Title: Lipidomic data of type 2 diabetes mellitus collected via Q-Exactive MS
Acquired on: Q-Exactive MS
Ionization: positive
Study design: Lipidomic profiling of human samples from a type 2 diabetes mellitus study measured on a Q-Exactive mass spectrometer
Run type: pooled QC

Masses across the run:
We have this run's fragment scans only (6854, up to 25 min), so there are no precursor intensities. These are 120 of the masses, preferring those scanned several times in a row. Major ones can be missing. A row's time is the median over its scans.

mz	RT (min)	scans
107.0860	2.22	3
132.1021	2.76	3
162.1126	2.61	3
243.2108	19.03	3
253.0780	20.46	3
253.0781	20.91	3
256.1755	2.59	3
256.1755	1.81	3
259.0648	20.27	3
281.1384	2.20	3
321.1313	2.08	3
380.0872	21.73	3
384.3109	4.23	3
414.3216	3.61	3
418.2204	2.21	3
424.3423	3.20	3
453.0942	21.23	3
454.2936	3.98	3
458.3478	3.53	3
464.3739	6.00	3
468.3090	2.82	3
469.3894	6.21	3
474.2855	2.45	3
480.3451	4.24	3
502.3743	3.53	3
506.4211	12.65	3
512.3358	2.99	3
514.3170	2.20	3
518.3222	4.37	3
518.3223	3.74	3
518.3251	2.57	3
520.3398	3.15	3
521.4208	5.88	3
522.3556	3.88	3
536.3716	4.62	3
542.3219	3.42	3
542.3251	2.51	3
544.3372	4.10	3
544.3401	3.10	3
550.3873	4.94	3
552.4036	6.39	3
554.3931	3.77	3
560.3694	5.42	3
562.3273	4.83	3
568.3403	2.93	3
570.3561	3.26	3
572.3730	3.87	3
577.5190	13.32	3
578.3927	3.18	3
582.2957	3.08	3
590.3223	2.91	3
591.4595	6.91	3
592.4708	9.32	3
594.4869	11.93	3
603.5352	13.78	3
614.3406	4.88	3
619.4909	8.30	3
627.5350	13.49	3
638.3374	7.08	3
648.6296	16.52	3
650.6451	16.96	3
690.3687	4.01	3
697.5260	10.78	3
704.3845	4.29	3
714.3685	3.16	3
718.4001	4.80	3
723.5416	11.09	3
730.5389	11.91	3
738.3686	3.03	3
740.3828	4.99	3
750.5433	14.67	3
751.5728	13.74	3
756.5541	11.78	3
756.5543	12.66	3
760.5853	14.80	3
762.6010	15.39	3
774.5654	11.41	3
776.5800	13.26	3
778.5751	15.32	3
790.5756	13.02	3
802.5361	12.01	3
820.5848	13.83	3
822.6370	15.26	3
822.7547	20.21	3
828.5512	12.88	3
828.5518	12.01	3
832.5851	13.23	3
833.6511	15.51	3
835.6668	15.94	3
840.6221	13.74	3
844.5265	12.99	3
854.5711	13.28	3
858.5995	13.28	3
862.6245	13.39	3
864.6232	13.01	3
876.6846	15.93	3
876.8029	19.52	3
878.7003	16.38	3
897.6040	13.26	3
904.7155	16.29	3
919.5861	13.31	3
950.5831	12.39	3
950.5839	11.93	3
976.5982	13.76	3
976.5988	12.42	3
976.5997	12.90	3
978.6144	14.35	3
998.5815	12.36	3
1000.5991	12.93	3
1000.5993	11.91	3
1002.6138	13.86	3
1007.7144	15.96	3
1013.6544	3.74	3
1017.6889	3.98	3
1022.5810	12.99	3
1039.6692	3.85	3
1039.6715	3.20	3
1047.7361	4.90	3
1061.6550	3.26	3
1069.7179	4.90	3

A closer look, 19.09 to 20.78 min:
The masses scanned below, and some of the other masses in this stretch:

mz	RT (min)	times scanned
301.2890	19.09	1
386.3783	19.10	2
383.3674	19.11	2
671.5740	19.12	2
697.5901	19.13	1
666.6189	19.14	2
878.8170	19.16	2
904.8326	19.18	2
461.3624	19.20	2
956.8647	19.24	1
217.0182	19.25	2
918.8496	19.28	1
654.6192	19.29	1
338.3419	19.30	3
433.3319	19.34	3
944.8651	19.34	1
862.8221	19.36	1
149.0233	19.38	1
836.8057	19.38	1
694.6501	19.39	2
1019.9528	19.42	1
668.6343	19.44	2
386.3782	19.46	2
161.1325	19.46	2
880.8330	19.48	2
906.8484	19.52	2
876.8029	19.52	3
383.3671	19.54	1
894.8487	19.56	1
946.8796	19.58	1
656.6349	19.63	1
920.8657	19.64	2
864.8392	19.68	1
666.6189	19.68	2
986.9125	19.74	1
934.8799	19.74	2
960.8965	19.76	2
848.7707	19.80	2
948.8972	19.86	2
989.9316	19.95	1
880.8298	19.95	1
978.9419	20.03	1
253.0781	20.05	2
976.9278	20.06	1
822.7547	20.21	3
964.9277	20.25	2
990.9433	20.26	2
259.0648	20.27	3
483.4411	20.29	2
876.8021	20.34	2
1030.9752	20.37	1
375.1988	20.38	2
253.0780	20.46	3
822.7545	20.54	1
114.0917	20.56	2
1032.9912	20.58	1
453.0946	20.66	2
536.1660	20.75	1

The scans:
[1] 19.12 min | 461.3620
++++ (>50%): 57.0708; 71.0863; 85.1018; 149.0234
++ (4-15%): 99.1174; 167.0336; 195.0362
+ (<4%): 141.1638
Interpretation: Tentatively CC(C)CCCCCCCCOC(=O)c1ccccc1C(=O)OCCCCCCCC(C)C or a related isomer (C29H48O4, [M+H]+). Estimated probability 0.51.
Possible structures for C29H48O4 [M+H]+ (probability): CC(C)CCCCCCCCOC(=O)c1ccccc1C(=O)OCCCCCCCC(C)C 0.16 | 1-O-decyl 2-O-undecyl benzene-1,2-dicarboxylate, CCCCCCCCCCCOC(=O)c1ccccc1C(=O)OCCCCCCCCCC 0.08 | CC(C)CCCCCCCCCCOC(=O)c1ccccc1C(=O)OCCCCCC(C)C 0.05 | 1-O-decyl 2-O-(9-methyldecyl) benzene-1,2-dicarboxylate, CCCCCCCCCCOC(=O)c1ccccc1C(=O)OCCCCCCCCC(C)C 0.04 | 2-O-(8-methylnonyl) 1-O-undecyl benzene-1,2-dicarboxylate, CCCCCCCCCCCOC(=O)c1ccccc1C(=O)OCCCCCCCC(C)C 0.03 | something else 0.64
Peak formulas, by exact mass: 167.0336 = C8H7O4+ | 149.0234 = C8H5O3+ | 99.1174 = C7H15+ | 85.1018 = C6H13+ | 71.0863 = C5H11+ | 57.0708 = C4H9+

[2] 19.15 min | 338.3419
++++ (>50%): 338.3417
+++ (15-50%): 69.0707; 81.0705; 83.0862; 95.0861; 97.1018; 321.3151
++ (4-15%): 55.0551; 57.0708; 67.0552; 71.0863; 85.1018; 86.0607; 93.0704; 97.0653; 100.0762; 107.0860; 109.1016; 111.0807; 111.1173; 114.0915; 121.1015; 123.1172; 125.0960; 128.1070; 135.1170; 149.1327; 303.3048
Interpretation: Ion C22H44NO+, likely [M+H]+ of C22H43NO; structure open. Estimated probability 0.95.
Peak formulas, by exact mass: 338.3417 = C22H44NO+ precursor | 303.3048 = C22H39+ (loss of H2O + NH3) | 149.1327 = C11H17+ | 135.1170 = C10H15+ | 128.1070 = C7H14NO+ | 125.0960 = C8H13O+ | 123.1172 = C9H15+ | 121.1015 = C9H13+ | 114.0915 = C6H12NO+ | 111.1173 = C8H15+ | 111.0807 = C7H11O+ | 109.1016 = C8H13+ | 107.0860 = C8H11+ | 100.0762 = C5H10NO+ | 97.1018 = C7H13+ | 97.0653 = C6H9O+ | 95.0861 = C7H11+ | 93.0704 = C7H9+ | 86.0607 = C4H8NO+ | 85.1018 = C6H13+ | 83.0862 = C6H11+ | 81.0705 = C6H9+ | 71.0863 = C5H11+ | 69.0707 = C5H9+ | 67.0552 = C5H7+ | 57.0708 = C4H9+ | 55.0551 = C4H7+

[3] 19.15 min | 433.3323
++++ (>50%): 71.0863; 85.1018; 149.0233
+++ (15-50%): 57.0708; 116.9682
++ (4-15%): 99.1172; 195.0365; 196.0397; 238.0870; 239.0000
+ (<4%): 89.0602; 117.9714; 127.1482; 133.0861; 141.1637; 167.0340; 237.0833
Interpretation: Ion C27H45O4+, likely [M+H]+ of C27H44O4; structure open. Estimated probability 0.90. Likely class: Benzene and substituted derivatives.
Possible structures for C27H44O4 [M+H]+ (probability): CC(C)CCCCCCCOC(=O)c1ccccc1C(=O)OCCCCCCC(C)C 0.14 | 2-O-decyl 1-O-nonyl benzene-1,2-dicarboxylate, CCCCCCCCCCOC(=O)c1ccccc1C(=O)OCCCCCCCCC 0.09 | something else 0.77
Peak formulas, by exact mass: 149.0233 = C8H5O3+ | 99.1172 = C7H15+ | 85.1018 = C6H13+ | 71.0863 = C5H11+ | 57.0708 = C4H9+

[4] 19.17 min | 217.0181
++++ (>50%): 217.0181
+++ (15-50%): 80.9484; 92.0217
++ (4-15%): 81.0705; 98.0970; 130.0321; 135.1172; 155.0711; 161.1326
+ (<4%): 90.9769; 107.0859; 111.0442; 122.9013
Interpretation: Reads as inorganic or metal-containing ion. This scan alone may not settle the call. Estimated probability 0.78.

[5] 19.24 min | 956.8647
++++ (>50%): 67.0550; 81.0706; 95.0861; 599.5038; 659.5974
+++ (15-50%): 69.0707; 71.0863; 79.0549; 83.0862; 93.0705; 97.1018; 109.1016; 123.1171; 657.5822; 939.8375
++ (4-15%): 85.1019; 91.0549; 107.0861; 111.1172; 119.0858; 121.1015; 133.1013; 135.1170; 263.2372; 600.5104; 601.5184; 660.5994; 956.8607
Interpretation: triacylglycerol; TG 58:4; C61H110O6; [M+NH4]+.
Peak formulas, by exact mass: 956.8607 = C61H114NO6+ precursor | 657.5822 = C43H77O4+ | 263.2372 = C18H31O+ | 135.1170 = C10H15+ | 133.1013 = C10H13+ | 123.1171 = C9H15+ | 121.1015 = C9H13+ | 119.0858 = C9H11+ | 111.1172 = C8H15+ | 109.1016 = C8H13+ | 107.0861 = C8H11+ | 97.1018 = C7H13+ | 95.0861 = C7H11+ | 93.0705 = C7H9+ | 91.0549 = C7H7+ | 85.1019 = C6H13+ | 83.0862 = C6H11+ | 81.0706 = C6H9+ | 79.0549 = C6H7+ | 71.0863 = C5H11+ | 69.0707 = C5H9+ | 67.0550 = C5H7+

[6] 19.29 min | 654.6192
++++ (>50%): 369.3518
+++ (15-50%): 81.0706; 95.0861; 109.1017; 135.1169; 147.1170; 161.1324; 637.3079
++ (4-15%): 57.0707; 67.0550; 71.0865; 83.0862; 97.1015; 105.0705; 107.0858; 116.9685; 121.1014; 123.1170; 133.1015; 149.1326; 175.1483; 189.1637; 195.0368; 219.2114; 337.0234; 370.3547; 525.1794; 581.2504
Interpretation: [M+NH4]+ of CE 17:1, C44H76O2 (rule-based lipid annotation).
Peak formulas, by exact mass: 369.3518 = C27H45+ | 219.2114 = C16H27+ | 189.1637 = C14H21+ | 175.1483 = C13H19+ | 161.1324 = C12H17+ | 149.1326 = C11H17+ | 147.1170 = C11H15+ | 135.1169 = C10H15+ | 133.1015 = C10H13+ | 123.1170 = C9H15+ | 121.1014 = C9H13+ | 109.1017 = C8H13+ | 107.0858 = C8H11+ | 105.0705 = C8H9+ | 97.1015 = C7H13+ | 95.0861 = C7H11+ | 83.0862 = C6H11+ | 81.0706 = C6H9+ | 71.0865 = C5H11+ | 67.0550 = C5H7+ | 57.0707 = C4H9+

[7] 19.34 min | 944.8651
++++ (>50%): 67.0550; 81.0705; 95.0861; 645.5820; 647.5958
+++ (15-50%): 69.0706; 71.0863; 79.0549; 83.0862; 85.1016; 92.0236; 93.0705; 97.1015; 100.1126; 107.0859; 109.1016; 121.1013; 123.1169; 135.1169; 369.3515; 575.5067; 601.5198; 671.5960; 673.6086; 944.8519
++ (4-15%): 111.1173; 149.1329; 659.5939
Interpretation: The ion is C60H114NO6+. Estimated probability 0.99. Likely class: Glycerolipids.
Peak formulas, by exact mass: 601.5198 = C39H69O4+ | 575.5067 = C37H67O4+ | 149.1329 = C11H17+ | 135.1169 = C10H15+ | 123.1169 = C9H15+ | 121.1013 = C9H13+ | 111.1173 = C8H15+ | 109.1016 = C8H13+ | 107.0859 = C8H11+ | 97.1015 = C7H13+ | 95.0861 = C7H11+ | 93.0705 = C7H9+ | 85.1016 = C6H13+ | 83.0862 = C6H11+ | 81.0705 = C6H9+ | 79.0549 = C6H7+ | 71.0863 = C5H11+ | 69.0706 = C5H9+ | 67.0550 = C5H7+

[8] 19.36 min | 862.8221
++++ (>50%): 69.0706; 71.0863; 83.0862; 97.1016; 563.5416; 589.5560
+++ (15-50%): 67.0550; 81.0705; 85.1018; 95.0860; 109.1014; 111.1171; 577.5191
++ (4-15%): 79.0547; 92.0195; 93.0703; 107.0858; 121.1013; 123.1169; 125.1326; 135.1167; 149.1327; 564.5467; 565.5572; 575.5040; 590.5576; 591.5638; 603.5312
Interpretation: Ion C55H108NO5+, likely [M+NH4]+ of C55H104O5; structure open. Estimated probability 0.99.
Peak formulas, by exact mass: 589.5560 = C39H73O3+ | 565.5572 = C37H73O3+ | 563.5416 = C37H71O3+ | 149.1327 = C11H17+ | 135.1167 = C10H15+ | 125.1326 = C9H17+ | 123.1169 = C9H15+ | 121.1013 = C9H13+ | 111.1171 = C8H15+ | 109.1014 = C8H13+ | 107.0858 = C8H11+ | 97.1016 = C7H13+ | 95.0860 = C7H11+ | 93.0703 = C7H9+ | 85.1018 = C6H13+ | 83.0862 = C6H11+ | 81.0705 = C6H9+ | 79.0547 = C6H7+ | 71.0863 = C5H11+ | 69.0706 = C5H9+ | 67.0550 = C5H7+

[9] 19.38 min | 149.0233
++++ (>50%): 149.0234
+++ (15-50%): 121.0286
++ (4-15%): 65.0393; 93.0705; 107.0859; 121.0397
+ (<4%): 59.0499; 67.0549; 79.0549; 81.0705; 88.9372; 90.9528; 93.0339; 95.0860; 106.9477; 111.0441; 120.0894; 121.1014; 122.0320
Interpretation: The ion is C8H5O3+. Possibly formed in the source. Estimated probability 1.00.
Peak formulas, by exact mass: 149.0234 = C8H5O3+ precursor | 121.0286 = C7H5O2+ (loss of CO) | 93.0339 = C6H5O+ (loss of C2O2) | 65.0393 = C5H5+ (loss of C3O3)

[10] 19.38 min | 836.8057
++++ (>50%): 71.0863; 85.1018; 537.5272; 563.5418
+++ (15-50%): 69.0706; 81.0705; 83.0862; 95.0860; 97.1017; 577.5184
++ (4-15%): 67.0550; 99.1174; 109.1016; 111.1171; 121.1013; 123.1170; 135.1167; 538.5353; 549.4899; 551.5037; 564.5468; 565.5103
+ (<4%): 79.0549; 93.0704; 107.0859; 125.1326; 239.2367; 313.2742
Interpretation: Ion C53H106NO5+, likely [M+NH4]+ of C53H102O5; structure open. Estimated probability 0.99. Likely class: Glycerolipids.
Peak formulas, by exact mass: 563.5418 = C37H71O3+ | 537.5272 = C35H69O3+ | 135.1167 = C10H15+ | 123.1170 = C9H15+ | 121.1013 = C9H13+ | 111.1171 = C8H15+ | 109.1016 = C8H13+ | 99.1174 = C7H15+ | 97.1017 = C7H13+ | 95.0860 = C7H11+ | 85.1018 = C6H13+ | 83.0862 = C6H11+ | 81.0705 = C6H9+ | 71.0863 = C5H11+ | 69.0706 = C5H9+ | 67.0550 = C5H7+

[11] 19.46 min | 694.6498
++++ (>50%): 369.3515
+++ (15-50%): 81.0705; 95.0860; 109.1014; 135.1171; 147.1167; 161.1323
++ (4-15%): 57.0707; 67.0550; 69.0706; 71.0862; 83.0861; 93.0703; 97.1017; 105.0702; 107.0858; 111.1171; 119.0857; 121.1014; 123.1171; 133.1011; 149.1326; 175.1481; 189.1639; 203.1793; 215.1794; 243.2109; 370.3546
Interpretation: Fragments are those of a cholesteryl ester. Mass fits CE 20:2, C47H80O2, as [M+NH4]+.
Peak formulas, by exact mass: 243.2109 = C18H27+ | 215.1794 = C16H23+ | 203.1793 = C15H23+ | 189.1639 = C14H21+ | 175.1481 = C13H19+ | 161.1323 = C12H17+ | 149.1326 = C11H17+ | 147.1167 = C11H15+ | 135.1171 = C10H15+ | 133.1011 = C10H13+ | 123.1171 = C9H15+ | 121.1014 = C9H13+ | 119.0857 = C9H11+ | 111.1171 = C8H15+ | 109.1014 = C8H13+ | 107.0858 = C8H11+ | 105.0702 = C8H9+ | 97.1017 = C7H13+ | 95.0860 = C7H11+ | 93.0703 = C7H9+ | 83.0861 = C6H11+ | 81.0705 = C6H9+ | 71.0862 = C5H11+ | 69.0706 = C5H9+ | 67.0550 = C5H7+ | 57.0707 = C4H9+

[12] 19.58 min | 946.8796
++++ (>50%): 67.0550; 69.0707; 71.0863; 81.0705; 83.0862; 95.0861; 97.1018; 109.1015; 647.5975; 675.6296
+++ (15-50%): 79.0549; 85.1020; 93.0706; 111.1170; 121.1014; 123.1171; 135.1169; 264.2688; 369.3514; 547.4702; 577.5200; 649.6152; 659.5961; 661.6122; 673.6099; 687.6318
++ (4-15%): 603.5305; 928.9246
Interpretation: The ion is C60H116NO6+. Estimated probability 0.98.
Peak formulas, by exact mass: 687.6318 = C45H83O4+ | 675.6296 = C44H83O4+ | 649.6152 = C42H81O4+ | 577.5200 = C37H69O4+ | 264.2688 = C18H34N+ | 135.1169 = C10H15+ | 123.1171 = C9H15+ | 121.1014 = C9H13+ | 111.1170 = C8H15+ | 109.1015 = C8H13+ | 97.1018 = C7H13+ | 95.0861 = C7H11+ | 93.0706 = C7H9+ | 85.1020 = C6H13+ | 83.0862 = C6H11+ | 81.0705 = C6H9+ | 79.0549 = C6H7+ | 71.0863 = C5H11+ | 69.0707 = C5H9+ | 67.0550 = C5H7+

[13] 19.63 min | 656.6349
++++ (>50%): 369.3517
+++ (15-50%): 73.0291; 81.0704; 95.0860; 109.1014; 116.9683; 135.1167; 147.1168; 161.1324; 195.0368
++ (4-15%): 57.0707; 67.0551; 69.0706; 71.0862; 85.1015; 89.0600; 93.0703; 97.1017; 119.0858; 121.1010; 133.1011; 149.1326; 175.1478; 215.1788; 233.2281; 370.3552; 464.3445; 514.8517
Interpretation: CE 17:0, C44H78O2, [M+NH4]+; cholesteryl ester by its class-specific fragments.
Peak formulas, by exact mass: 233.2281 = C17H29+ | 161.1324 = C12H17+ | 149.1326 = C11H17+ | 147.1168 = C11H15+ | 135.1167 = C10H15+ | 133.1011 = C10H13+ | 121.1010 = C9H13+ | 119.0858 = C9H11+ | 109.1014 = C8H13+ | 97.1017 = C7H13+ | 95.0860 = C7H11+ | 93.0703 = C7H9+ | 85.1015 = C6H13+ | 81.0704 = C6H9+ | 73.0291 = C3H5O2+ | 71.0862 = C5H11+ | 69.0706 = C5H9+ | 67.0551 = C5H7+ | 57.0707 = C4H9+

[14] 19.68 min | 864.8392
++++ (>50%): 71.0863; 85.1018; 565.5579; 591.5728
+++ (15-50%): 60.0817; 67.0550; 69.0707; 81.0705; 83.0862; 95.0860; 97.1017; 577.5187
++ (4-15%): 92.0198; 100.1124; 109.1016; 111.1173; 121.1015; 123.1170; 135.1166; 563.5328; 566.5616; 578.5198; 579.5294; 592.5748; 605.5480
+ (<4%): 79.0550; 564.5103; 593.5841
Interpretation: The ion is C55H110NO5+. Estimated probability 0.99.
Peak formulas, by exact mass: 591.5728 = C39H75O3+ | 565.5579 = C37H73O3+ | 135.1166 = C10H15+ | 123.1170 = C9H15+ | 121.1015 = C9H13+ | 111.1173 = C8H15+ | 109.1016 = C8H13+ | 97.1017 = C7H13+ | 95.0860 = C7H11+ | 85.1018 = C6H13+ | 83.0862 = C6H11+ | 81.0705 = C6H9+ | 71.0863 = C5H11+ | 69.0707 = C5H9+ | 67.0550 = C5H7+

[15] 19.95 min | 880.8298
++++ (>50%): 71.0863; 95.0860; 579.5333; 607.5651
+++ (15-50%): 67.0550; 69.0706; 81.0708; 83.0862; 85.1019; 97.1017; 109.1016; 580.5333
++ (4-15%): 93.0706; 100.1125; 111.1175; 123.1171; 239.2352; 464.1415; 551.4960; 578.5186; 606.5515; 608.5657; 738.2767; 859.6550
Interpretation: The ion is C55H110NO6+. Estimated probability 1.00. Likely class: Glycerolipids.
Peak formulas, by exact mass: 580.5333 = C36H70NO4+ | 123.1171 = C9H15+ | 111.1175 = C8H15+ | 109.1016 = C8H13+ | 97.1017 = C7H13+ | 95.0860 = C7H11+ | 93.0706 = C7H9+ | 85.1019 = C6H13+ | 83.0862 = C6H11+ | 81.0708 = C6H9+ | 71.0863 = C5H11+ | 69.0706 = C5H9+ | 67.0550 = C5H7+

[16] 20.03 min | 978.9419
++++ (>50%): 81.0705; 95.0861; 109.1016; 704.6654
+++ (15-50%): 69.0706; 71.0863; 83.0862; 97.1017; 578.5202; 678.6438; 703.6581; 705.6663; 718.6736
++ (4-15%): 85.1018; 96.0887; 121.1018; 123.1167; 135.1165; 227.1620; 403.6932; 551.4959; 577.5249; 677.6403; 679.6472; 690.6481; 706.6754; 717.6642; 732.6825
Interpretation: Tentative composition C62H124NO6+. Estimated probability 0.80.
Peak formulas, by exact mass: 706.6754 = C45H88NO4+ | 678.6438 = C43H84NO4+ | 135.1165 = C10H15+ | 123.1167 = C9H15+ | 121.1018 = C9H13+ | 109.1016 = C8H13+ | 97.1017 = C7H13+ | 95.0861 = C7H11+ | 85.1018 = C6H13+ | 83.0862 = C6H11+ | 81.0705 = C6H9+ | 71.0863 = C5H11+ | 69.0706 = C5H9+

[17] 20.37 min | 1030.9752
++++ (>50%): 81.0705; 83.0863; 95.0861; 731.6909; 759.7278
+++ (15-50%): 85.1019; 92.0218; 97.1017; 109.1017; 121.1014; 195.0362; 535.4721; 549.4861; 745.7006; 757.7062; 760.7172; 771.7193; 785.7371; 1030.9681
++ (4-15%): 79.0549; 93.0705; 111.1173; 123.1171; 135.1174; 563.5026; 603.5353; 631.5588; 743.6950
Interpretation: The ion is C66H128NO6+.

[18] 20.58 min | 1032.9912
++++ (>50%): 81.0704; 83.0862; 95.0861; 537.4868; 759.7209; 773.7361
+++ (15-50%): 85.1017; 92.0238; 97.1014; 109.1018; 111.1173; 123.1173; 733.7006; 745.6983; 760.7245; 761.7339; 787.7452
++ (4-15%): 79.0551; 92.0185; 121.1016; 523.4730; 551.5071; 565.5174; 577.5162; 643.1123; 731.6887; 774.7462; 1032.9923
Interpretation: Low-mass fragments fit 123.1173 C9H15+, 121.1016 C9H13+, 111.1173 C8H15+, 109.1018 C8H13+, 97.1014 C7H13+, 95.0861 C7H11+, 85.1017 C6H13+, 83.0862 C6H11+, 81.0704 C6H9+. No formula scored well. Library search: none.

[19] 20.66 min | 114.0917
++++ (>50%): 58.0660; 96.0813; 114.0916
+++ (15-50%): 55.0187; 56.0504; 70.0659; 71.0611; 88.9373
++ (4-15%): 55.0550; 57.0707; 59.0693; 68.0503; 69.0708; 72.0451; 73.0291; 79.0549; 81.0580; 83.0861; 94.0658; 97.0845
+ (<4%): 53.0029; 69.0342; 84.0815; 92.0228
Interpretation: Ion C6H12NO+, likely [M+H]+ of C6H11NO; structure open. Estimated probability 0.78.
Peak formulas, by exact mass: 114.0916 = C6H12NO+ precursor | 96.0813 = C6H10N+ (loss of H2O) | 79.0549 = C6H7+ (loss of H2O + NH3) | 72.0451 = C3H6NO+ (loss of C3H6) | 70.0659 = C4H8N+ (loss of C2H4O) | 69.0708 = C5H9+ (loss of CH3NO) | 69.0342 = C4H5O+ (loss of C2H7N) | 68.0503 = C4H6N+ (loss of C2H6O) | 58.0660 = C3H8N+ (loss of C3H4O) | 57.0707 = C4H9+ (loss of C2H3NO) | 56.0504 = C3H6N+ (loss of C3H6O) | 55.0550 = C4H7+ (loss of C2H5NO) | 55.0187 = C3H3O+ (loss of C3H9N)

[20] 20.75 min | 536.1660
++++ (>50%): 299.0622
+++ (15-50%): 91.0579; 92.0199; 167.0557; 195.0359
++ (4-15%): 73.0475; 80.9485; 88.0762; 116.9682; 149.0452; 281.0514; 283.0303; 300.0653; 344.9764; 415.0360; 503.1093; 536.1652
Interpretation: Low-mass fragments fit 149.0452 C5H9O5+, 88.0762 C4H10NO+. No formula scored well. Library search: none.

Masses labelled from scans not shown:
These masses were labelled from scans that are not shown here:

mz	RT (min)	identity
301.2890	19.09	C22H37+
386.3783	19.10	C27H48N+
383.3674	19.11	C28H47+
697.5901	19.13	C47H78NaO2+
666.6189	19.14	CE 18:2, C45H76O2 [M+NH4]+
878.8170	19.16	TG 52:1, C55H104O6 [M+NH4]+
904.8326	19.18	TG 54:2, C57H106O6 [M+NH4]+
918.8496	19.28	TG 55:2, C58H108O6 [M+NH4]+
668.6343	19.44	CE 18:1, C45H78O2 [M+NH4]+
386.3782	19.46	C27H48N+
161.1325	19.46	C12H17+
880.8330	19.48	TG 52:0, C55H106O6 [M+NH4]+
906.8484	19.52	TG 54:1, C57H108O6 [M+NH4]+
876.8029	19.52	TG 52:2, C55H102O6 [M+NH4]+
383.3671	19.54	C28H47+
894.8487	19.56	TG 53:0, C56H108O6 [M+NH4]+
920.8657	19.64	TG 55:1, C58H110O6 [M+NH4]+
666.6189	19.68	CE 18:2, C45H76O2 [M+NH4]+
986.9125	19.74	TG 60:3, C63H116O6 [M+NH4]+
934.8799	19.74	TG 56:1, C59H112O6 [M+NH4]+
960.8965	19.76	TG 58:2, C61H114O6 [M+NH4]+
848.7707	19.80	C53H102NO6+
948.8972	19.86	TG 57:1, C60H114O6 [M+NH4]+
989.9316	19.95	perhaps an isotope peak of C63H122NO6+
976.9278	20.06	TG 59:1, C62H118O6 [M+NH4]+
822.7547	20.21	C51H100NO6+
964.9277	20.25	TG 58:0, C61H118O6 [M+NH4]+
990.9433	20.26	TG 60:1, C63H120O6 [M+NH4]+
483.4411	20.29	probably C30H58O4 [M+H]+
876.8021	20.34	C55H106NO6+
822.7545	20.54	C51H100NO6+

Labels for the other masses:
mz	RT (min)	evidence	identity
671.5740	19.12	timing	probably [M+Na]+ of the molecule that gives 666.6189 (CE 18:2)
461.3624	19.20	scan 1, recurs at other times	tentatively CC(C)CCCCCCCCOC(=O)c1ccccc1C(=O)OCCCCCCCC(C)C or an isomer, C29H48O4 [M+H]+, usually a lab contaminant (perhaps background, or a peak's tail)
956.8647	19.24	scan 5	TG 58:4, C61H110O6 [M+NH4]+
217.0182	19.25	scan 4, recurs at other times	probably an inorganic or metal-containing ion (perhaps background, or a peak's tail)
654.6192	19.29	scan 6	CE 17:1, C44H76O2 [M+NH4]+
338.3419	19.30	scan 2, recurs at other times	probably C22H43NO [M+H]+ (perhaps background, or a peak's tail)
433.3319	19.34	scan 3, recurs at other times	probably C27H44O4 [M+H]+ (perhaps background, or a peak's tail)
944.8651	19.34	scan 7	C60H114NO6+
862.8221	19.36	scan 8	probably C55H104O5 [M+NH4]+
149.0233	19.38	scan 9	C8H5O3+
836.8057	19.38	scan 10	probably C53H102O5 [M+NH4]+
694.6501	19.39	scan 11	CE 20:2, C47H80O2 [M+NH4]+
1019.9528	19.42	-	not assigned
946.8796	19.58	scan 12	C60H116NO6+
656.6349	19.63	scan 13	CE 17:0, C44H78O2 [M+NH4]+
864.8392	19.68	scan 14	C55H110NO5+
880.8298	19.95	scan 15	C55H110NO6+
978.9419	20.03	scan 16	tentatively C62H124NO6+
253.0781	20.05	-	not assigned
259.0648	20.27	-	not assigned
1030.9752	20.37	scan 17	probably C66H128NO6+
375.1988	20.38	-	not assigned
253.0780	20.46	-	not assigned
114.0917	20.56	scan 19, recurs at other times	probably C6H11NO [M+H]+ (perhaps background, or a peak's tail)
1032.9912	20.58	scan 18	not assigned
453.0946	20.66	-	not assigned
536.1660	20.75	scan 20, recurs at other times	not assigned (perhaps background, or a peak's tail)

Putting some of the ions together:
- At 19.14 min, 2 masses probably come from one molecule, CE 18:2 (C45H76O2): 666.6189 [M+NH4]+ and 671.5740 [M+Na]+.